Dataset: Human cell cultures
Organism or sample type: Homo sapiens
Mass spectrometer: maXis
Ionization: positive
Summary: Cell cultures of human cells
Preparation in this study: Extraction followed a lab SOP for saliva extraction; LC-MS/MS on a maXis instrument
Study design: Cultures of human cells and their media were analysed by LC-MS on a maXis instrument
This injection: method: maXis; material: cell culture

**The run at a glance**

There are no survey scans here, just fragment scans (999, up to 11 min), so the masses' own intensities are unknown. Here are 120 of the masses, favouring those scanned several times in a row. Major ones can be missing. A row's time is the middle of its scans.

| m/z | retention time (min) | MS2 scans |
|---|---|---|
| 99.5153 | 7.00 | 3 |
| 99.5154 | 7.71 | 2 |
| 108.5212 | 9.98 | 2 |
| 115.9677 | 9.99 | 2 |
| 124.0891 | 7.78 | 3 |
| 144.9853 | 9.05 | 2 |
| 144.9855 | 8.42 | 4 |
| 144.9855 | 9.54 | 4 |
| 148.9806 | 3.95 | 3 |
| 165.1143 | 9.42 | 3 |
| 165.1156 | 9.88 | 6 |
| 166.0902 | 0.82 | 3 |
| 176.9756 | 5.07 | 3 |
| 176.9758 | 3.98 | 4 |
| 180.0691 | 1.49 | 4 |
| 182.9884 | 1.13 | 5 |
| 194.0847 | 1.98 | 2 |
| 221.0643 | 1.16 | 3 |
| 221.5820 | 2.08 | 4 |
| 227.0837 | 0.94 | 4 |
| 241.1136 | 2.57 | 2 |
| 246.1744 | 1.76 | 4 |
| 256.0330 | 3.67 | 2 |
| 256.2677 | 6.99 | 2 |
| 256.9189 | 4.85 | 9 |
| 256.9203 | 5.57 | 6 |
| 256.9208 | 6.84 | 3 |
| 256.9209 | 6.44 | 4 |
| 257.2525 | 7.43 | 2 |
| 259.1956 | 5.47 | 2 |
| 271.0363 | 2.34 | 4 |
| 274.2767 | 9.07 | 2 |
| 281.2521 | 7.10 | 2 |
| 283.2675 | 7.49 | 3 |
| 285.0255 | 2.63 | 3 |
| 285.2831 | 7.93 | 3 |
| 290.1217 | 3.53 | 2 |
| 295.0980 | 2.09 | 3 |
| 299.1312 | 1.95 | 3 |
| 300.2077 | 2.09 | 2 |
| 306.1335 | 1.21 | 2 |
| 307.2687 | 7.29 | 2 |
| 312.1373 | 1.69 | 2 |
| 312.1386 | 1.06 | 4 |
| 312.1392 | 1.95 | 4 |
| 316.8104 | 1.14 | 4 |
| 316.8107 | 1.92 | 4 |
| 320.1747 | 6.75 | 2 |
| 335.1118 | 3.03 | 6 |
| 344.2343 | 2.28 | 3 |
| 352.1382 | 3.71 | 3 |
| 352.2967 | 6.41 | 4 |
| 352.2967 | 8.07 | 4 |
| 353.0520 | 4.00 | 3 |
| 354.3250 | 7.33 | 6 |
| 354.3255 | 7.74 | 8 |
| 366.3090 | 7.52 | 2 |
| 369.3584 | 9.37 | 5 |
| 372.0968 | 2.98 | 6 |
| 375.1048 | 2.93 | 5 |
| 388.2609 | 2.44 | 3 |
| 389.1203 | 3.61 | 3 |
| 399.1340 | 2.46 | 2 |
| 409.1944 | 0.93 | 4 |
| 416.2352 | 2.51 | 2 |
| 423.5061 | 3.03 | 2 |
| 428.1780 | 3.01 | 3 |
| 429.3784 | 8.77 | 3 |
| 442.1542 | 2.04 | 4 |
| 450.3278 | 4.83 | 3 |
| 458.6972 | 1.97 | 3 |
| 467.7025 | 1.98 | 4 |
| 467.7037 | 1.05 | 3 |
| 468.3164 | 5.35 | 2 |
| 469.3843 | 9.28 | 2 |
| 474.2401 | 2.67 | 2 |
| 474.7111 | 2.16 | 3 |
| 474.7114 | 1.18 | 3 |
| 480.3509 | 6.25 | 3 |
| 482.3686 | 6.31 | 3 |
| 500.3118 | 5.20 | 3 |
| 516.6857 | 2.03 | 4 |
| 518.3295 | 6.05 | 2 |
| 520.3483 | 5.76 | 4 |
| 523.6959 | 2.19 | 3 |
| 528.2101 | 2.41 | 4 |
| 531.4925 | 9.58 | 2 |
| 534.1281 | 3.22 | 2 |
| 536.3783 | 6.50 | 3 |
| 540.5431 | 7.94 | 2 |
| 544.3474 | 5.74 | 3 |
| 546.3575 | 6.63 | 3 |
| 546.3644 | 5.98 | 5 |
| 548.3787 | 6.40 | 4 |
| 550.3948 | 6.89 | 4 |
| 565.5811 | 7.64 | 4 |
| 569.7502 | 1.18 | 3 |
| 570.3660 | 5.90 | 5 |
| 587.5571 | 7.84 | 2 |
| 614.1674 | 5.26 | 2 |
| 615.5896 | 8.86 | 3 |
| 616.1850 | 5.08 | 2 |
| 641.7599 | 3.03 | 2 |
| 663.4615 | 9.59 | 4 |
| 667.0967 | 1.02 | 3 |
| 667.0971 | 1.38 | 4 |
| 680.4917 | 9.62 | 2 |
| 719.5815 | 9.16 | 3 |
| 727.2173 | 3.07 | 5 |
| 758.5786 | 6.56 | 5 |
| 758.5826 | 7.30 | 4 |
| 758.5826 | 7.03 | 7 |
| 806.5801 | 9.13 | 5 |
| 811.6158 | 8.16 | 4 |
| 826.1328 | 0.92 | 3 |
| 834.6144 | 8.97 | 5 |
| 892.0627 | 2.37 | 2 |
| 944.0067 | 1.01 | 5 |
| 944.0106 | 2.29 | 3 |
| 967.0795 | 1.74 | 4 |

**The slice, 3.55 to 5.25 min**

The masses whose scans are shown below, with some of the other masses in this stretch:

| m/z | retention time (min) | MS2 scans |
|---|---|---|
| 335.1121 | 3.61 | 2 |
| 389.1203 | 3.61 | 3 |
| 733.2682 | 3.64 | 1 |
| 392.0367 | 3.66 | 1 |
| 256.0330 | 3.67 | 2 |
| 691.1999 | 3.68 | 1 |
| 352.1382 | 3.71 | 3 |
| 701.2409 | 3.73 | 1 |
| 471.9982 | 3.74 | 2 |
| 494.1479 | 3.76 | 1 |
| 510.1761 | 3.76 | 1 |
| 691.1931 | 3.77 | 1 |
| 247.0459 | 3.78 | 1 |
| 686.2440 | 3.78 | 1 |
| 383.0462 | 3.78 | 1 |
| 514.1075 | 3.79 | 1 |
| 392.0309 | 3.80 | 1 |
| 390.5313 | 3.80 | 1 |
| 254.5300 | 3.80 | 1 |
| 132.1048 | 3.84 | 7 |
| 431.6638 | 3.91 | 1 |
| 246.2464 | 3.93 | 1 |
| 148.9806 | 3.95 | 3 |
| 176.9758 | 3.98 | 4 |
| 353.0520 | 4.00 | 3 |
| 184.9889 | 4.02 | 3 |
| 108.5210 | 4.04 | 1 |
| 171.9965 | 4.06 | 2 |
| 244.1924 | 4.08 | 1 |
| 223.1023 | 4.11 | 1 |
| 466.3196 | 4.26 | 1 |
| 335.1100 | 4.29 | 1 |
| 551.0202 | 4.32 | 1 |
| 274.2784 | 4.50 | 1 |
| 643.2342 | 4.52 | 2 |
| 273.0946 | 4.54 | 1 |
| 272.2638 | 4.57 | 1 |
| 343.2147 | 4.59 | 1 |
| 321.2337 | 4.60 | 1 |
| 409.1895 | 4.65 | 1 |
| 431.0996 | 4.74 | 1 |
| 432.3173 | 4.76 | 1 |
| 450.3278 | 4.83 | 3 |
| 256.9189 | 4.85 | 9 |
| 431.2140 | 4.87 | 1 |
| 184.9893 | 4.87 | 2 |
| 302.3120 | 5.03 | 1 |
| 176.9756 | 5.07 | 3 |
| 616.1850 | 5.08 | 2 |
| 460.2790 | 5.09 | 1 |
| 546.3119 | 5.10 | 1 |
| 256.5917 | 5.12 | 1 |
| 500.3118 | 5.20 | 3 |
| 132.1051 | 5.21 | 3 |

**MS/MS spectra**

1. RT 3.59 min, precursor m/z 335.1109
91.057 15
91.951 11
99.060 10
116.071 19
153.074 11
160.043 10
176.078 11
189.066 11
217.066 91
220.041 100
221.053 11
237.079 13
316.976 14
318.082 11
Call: Neutral losses: NH3 to 318.082. Tentatively Penicillin G, CC1(C)SC2C(NC(=O)Cc3ccccc3)C(=O)N2C1C(=O)O or a related isomer (C16H18N2O4S, [M+H]+). (p = 0.56)

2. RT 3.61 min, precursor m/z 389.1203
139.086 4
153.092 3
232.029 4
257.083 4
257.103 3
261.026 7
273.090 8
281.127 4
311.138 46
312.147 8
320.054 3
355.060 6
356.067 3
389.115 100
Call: [M+Na]+ of C17H22N2O5S; best candidate, uncertain: COC(=O)C(NC(=O)Cc1ccccc1)C1NC(C(=O)O)C(C)(C)S1. This scan alone may not settle the call. (p = 0.52).
Ranked candidates for C17H22N2O5S [M+Na]+:
  COC(=O)C(NC(=O)Cc1ccccc1)C1NC(C(=O)O)C(C)(C)S1: 0.52
  something else: 0.48

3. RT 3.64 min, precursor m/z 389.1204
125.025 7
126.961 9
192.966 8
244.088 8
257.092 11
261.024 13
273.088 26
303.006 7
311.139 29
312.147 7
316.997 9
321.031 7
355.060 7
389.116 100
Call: Ion formula probably C17H22N2NaO5S+. This scan alone may not settle the call. (p = 0.66).
Ranked candidates for C17H22N2O5S [M+Na]+:
  COC(=O)C(NC(=O)Cc1ccccc1)C1NC(C(=O)O)C(C)(C)S1: 0.43
  something else: 0.57

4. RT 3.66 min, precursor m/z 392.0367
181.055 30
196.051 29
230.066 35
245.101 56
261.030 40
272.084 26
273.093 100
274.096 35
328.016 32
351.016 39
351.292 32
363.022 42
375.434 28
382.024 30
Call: Neutral losses: CH2O2 + H2O to 328.016. No confident formula. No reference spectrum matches.

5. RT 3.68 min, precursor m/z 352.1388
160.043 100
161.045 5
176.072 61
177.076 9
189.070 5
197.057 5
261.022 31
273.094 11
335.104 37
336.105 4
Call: Tentatively Penicillin G, CC1(C)SC2C(NC(=O)Cc3ccccc3)C(=O)N2C1C(=O)O or a related isomer (C16H18N2O4S, [M+NH4]+). This scan alone may not settle the call. (p = 0.56)

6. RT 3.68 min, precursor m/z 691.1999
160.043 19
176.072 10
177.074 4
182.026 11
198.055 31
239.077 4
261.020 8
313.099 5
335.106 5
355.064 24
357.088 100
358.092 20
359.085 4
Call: Elutes with scan 1, and the two masses fit one molecule, C16H18N2O4S, as [M+H]+ there and [2M+Na]+ here. That would make the ion C32H36N4NaO8S2+.

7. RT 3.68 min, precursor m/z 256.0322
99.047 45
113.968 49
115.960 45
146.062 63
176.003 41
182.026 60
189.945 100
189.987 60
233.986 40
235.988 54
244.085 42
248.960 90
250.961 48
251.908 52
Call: Fragments: 176.003 C7H8Cl2N+, 146.062 C9H8NO+. Ion formula probably C12H12Cl2NO+. Some main peaks are unassigned, so the spectrum may be mixed.

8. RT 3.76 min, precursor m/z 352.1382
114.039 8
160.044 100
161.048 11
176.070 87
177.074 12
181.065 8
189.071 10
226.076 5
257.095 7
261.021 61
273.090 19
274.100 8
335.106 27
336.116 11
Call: Tentatively Penicillin G, CC1(C)SC2C(NC(=O)Cc3ccccc3)C(=O)N2C1C(=O)O or a related isomer (C16H18N2O4S, [M+NH4]+). (p = 0.59) Class: Peptidomimetics.

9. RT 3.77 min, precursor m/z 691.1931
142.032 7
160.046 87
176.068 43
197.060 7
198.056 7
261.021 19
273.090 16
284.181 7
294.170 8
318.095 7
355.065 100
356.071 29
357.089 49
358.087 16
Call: Appears at about the same time as scan 5, and the two masses fit one molecule, C16H18N2O4S, as [M+NH4]+ there and [2M+Na]+ here. Tentatively Penicillin G, CC1(C)SC2C(NC(=O)Cc3ccccc3)C(=O)N2C1C(=O)O or a related isomer (C16H18N2O4S, [2M+Na]+). (p = 0.58) Class: Peptidomimetics. Another ion of the same compound would help confirm this.

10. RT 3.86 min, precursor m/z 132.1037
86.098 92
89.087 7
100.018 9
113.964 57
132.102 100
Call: Likely formula C6H13NO2 ([M+H]+, ion C6H14NO2+). (p = 0.95). Class: Carboxylic acids and derivatives.
Ranked candidates for C6H13NO2 [M+H]+:
  Isoleucine, CCC(C)C(N)C(=O)O: 0.27
  Leucine, CC(C)CC(N)C(=O)O: 0.05
  something else: 0.68

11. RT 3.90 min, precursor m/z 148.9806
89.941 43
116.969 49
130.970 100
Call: Reads as inorganic or metal-containing ion. (p = 0.80)

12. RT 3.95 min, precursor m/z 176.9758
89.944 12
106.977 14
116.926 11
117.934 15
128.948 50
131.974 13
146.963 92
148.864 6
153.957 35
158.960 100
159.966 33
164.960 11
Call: Reads as inorganic or metal-containing ion. (p = 0.80)

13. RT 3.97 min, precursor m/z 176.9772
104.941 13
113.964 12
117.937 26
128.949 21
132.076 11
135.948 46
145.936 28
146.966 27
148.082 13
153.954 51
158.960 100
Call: Reads as inorganic or metal-containing ion. This scan alone may not settle the call. (p = 0.77)

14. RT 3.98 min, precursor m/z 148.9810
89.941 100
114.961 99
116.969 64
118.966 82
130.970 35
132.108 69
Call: Reads as inorganic or metal-containing ion. This scan alone may not settle the call. (p = 0.74)

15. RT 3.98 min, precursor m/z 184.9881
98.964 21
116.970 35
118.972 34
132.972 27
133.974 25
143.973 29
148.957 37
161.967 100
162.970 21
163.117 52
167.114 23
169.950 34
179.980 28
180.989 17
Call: Reads as inorganic or metal-containing ion. This scan alone may not settle the call. (p = 0.76)

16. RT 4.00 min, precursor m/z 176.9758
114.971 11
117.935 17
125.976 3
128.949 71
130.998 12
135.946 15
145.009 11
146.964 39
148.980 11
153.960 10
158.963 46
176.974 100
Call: Reads as inorganic or metal-containing ion. (p = 0.80)

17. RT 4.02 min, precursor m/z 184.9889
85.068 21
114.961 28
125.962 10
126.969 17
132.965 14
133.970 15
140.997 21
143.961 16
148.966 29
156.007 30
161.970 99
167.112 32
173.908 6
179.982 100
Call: Reads as inorganic or metal-containing ion. This scan alone may not settle the call. (p = 0.78)

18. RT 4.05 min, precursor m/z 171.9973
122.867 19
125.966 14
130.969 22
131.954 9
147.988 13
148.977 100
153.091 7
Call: Reads as inorganic or metal-containing ion. This scan alone may not settle the call. (p = 0.78)

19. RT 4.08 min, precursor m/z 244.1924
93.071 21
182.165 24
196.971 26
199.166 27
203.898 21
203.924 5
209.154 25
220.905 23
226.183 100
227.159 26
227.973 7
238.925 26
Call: Neutral losses: H2O to 226.183, H2O + NH3 to 209.154. Ion formula probably C13H26NO3+.

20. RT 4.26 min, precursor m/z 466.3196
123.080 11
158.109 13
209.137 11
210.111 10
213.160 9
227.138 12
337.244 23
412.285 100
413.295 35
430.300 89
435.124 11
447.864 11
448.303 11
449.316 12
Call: The ion is C26H44NO6+. (p = 0.98) Class: Steroids and steroid derivatives.

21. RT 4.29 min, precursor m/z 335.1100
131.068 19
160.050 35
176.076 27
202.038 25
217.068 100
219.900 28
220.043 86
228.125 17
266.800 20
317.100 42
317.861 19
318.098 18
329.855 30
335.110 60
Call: Neutral losses: H2O to 317.100. Likely formula C16H18N2O4S ([M+H]+, ion C16H19N2O4S+). (p = 0.70).
Ranked candidates for C16H18N2O4S [M+H]+:
  Penicillin G, CC1(C)SC2C(NC(=O)Cc3ccccc3)C(=O)N2C1C(=O)O: 0.17
  something else: 0.83

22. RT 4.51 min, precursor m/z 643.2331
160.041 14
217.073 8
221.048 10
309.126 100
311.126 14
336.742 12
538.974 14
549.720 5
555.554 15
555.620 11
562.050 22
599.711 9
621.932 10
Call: Candidate ion formulas, none certain: C23H39N4O17+, score 0.09. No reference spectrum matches.

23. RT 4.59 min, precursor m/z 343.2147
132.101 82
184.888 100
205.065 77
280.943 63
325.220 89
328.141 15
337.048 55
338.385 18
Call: The ion is C16H32NaO6+. Another ion of the same compound would help confirm this.

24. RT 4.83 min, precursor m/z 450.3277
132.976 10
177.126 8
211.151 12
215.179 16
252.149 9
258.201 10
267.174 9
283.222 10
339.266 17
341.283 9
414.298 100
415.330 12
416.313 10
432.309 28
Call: Peaks explained: 432.309 C26H42NO4+, 414.298 C26H40NO3+. Likely formula C26H43NO5 ([M+H]+, ion C26H44NO5+). (p = 0.90) Class: Steroids and steroid derivatives.

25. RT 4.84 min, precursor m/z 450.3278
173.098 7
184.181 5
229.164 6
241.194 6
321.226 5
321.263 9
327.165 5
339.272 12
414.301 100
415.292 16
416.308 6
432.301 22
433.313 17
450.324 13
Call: Neutral losses: H2O + NH3 to 415.292. [M+H]+ of C26H43NO5; best candidate, uncertain: glycodeoxycholic acid, CC(CCC(=O)NCC(=O)O)C1CCC2C3CCC4CC(O)CCC4(C)C3CC(O)C12C. (p = 0.56). Class: Steroids and steroid derivatives.
Ranked candidates for C26H43NO5 [M+H]+:
  glycodeoxycholic acid, CC(CCC(=O)NCC(=O)O)C1CCC2C3CCC4CC(O)CCC4(C)C3CC(O)C12C: 0.56
  CC(CCC(=O)NCC(=O)O)C1CCC2C3C(O)CC4C(O)CCCC4(C)C3CCC12C: 0.03
  something else: 0.41

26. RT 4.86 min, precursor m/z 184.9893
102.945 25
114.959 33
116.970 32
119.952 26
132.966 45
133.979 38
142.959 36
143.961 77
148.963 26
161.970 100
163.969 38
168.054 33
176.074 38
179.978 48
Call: Reads as inorganic or metal-containing ion. This scan alone may not settle the call. (p = 0.75)

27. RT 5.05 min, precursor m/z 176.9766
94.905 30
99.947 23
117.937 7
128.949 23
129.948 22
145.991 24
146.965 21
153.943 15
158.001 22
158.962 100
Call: Reads as inorganic or metal-containing ion. This scan alone may not settle the call. (p = 0.78)

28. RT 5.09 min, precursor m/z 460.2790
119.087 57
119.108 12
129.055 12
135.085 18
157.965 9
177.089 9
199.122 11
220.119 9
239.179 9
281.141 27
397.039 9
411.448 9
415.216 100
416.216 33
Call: Neutral losses: C2H7N to 415.216. By mass alone: 119.108 C6H15O2+, 119.087 C9H11+. No confident formula. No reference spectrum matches.

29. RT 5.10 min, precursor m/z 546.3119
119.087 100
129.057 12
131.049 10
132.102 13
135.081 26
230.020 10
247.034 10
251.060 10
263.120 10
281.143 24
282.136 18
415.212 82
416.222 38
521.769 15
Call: Candidate ion formulas, none certain: C27H48NO8S+, score 0.13. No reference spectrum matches.

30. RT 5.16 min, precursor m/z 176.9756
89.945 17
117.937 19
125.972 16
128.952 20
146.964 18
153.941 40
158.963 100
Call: Reads as inorganic or metal-containing ion. (p = 0.80)

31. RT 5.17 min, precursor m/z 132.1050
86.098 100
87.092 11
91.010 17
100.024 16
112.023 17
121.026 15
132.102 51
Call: Neutral losses: CH2O2 to 86.098. By mass alone: 86.098 C5H12N+. Possible markers: 86.098 (leucine or isoleucine immonium). No confident formula. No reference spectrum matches.

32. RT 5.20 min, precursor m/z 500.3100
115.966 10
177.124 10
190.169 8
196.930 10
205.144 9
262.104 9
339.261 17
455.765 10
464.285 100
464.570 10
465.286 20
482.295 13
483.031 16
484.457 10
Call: Neutral losses: H2O to 482.295, 2 H2O to 464.285. Tentatively Taurodeoxycholic acid, CC(CCC(=O)NCCS(=O)(=O)O)C1CCC2C3CCC4CC(O)CCC4(C)C3CC(O)C12C or a related isomer (C26H45NO6S, [M+H]+). (p = 0.56). Class: Steroids and steroid derivatives.
Ranked candidates for C26H45NO6S [M+H]+:
  Taurodeoxycholic acid, CC(CCC(=O)NCCS(=O)(=O)O)C1CCC2C3CCC4CC(O)CCC4(C)C3CC(O)C12C: 0.36
  Taurochenodeoxycholic acid, CC(CCC(=O)NCCS(=O)(=O)O)C1CCC2C3C(O)CC4CC(O)CCC4(C)C3CCC12C: 0.10
  CC(CCC(=O)NCCS(=O)(=O)O)C1CCC2C1C(C)CC1C2C(O)CC2CC(O)CCC21C: 0.06
  CC(CCC(=O)NCCS(=O)(=O)O)C1CCC2C3C(O)CC4CCCCC4(C)C3CC(O)C12C: 0.03
  something else: 0.45

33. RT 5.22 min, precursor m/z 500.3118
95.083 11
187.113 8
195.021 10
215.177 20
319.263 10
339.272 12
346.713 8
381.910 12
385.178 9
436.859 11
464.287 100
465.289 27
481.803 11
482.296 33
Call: Neutral losses: 2 H2O to 464.287. Likely formula C26H45NO6S ([M+H]+, ion C26H46NO6S+). (p = 0.80). Class: Steroids and steroid derivatives.
Ranked candidates for C26H45NO6S [M+H]+:
  Taurodeoxycholic acid, CC(CCC(=O)NCCS(=O)(=O)O)C1CCC2C3CCC4CC(O)CCC4(C)C3CC(O)C12C: 0.17
  Taurochenodeoxycholic acid, CC(CCC(=O)NCCS(=O)(=O)O)C1CCC2C3C(O)CC4CC(O)CCC4(C)C3CCC12C: 0.06
  something else: 0.77

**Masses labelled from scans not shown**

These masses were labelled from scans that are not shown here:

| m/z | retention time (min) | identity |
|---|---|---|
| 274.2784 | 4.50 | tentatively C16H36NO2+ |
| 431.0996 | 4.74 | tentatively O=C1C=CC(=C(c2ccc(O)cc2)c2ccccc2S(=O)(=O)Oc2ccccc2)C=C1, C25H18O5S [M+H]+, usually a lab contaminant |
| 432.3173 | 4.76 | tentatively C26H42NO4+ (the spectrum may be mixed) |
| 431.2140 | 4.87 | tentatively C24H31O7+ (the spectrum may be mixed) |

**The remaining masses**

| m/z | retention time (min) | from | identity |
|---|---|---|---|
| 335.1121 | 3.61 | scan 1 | tentatively Penicillin G or an isomer, C16H18N2O4S [M+H]+ |
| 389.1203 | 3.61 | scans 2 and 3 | tentatively COC(=O)C(NC(=O)Cc1ccccc1)C1NC(C(=O)O)C(C)(C)S1, C17H22N2O5S [M+Na]+ |
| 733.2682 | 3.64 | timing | probably [2M+H]+ of the molecule that gives 389.1203 (C17H22N2O5S) |
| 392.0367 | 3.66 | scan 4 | unknown |
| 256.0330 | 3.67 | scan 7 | tentatively C12H12Cl2NO+ (the spectrum may be mixed) |
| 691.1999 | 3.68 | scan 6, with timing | probably [2M+Na]+ of the molecule that gives 335.1121 (tentatively Penicillin G or an isomer) |
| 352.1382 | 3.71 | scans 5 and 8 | tentatively Penicillin G or an isomer, C16H18N2O4S [M+NH4]+ |
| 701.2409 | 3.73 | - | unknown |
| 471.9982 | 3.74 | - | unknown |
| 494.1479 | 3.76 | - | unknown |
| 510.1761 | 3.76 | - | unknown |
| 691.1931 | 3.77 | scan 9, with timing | probably [2M+Na]+ of the molecule that gives 352.1382 (tentatively Penicillin G or an isomer) |
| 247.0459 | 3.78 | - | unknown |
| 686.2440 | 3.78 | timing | probably [2M+NH4]+ of the molecule that gives 352.1382 (tentatively Penicillin G or an isomer) |
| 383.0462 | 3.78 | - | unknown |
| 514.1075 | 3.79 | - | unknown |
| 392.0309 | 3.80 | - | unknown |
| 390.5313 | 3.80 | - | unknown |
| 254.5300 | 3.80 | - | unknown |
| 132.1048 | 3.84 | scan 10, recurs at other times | probably C6H13NO2 [M+H]+ (perhaps background, or a peak's tail) |
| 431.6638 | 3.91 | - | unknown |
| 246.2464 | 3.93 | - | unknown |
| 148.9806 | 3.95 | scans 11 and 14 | probably an inorganic or metal-containing ion |
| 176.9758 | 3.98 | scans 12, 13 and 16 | probably an inorganic or metal-containing ion |
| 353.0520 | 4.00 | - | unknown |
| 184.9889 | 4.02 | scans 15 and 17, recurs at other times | probably an inorganic or metal-containing ion (perhaps background, or a peak's tail) |
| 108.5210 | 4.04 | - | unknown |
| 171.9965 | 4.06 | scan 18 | probably an inorganic or metal-containing ion |
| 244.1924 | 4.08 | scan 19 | tentatively C13H26NO3+ |
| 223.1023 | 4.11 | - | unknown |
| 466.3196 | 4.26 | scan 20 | C26H44NO6+ |
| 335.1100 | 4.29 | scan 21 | probably C16H18N2O4S [M+H]+ |
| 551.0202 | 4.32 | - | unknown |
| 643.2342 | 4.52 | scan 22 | unknown |
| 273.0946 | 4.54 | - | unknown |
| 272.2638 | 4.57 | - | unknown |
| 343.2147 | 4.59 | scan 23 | probably C16H32NaO6+ |
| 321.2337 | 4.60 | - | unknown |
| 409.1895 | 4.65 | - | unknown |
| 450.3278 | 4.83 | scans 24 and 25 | tentatively glycodeoxycholic acid, C26H43NO5 [M+H]+ |
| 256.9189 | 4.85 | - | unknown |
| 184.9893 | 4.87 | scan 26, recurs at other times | probably an inorganic or metal-containing ion (perhaps background, or a peak's tail) |
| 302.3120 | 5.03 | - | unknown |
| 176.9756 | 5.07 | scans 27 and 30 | probably an inorganic or metal-containing ion |
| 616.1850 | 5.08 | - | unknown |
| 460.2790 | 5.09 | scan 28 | unknown |
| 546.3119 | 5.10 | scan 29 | unknown |
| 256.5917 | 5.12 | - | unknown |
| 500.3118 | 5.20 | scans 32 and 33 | tentatively Taurodeoxycholic acid or an isomer, C26H45NO6S [M+H]+ |
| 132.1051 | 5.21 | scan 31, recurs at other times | unknown (perhaps background, or a peak's tail) |

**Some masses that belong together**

- At 3.61 min, 2 masses probably come from one molecule, tentatively Penicillin G or an isomer (C16H18N2O4S): 335.1121 [M+H]+ and 691.1999 [2M+Na]+.
- At 3.61 min, 2 masses probably come from one molecule, tentatively COC(=O)C(NC(=O)Cc1ccccc1)C1NC(C(=O)O)C(C)(C)S1 (C17H22N2O5S): 389.1203 [M+Na]+ and 733.2682 [2M+H]+.
- At 3.71 min, 3 masses probably come from one molecule, tentatively Penicillin G or an isomer (C16H18N2O4S): 352.1382 [M+NH4]+, 691.1931 [2M+Na]+ and 686.2440 [2M+NH4]+.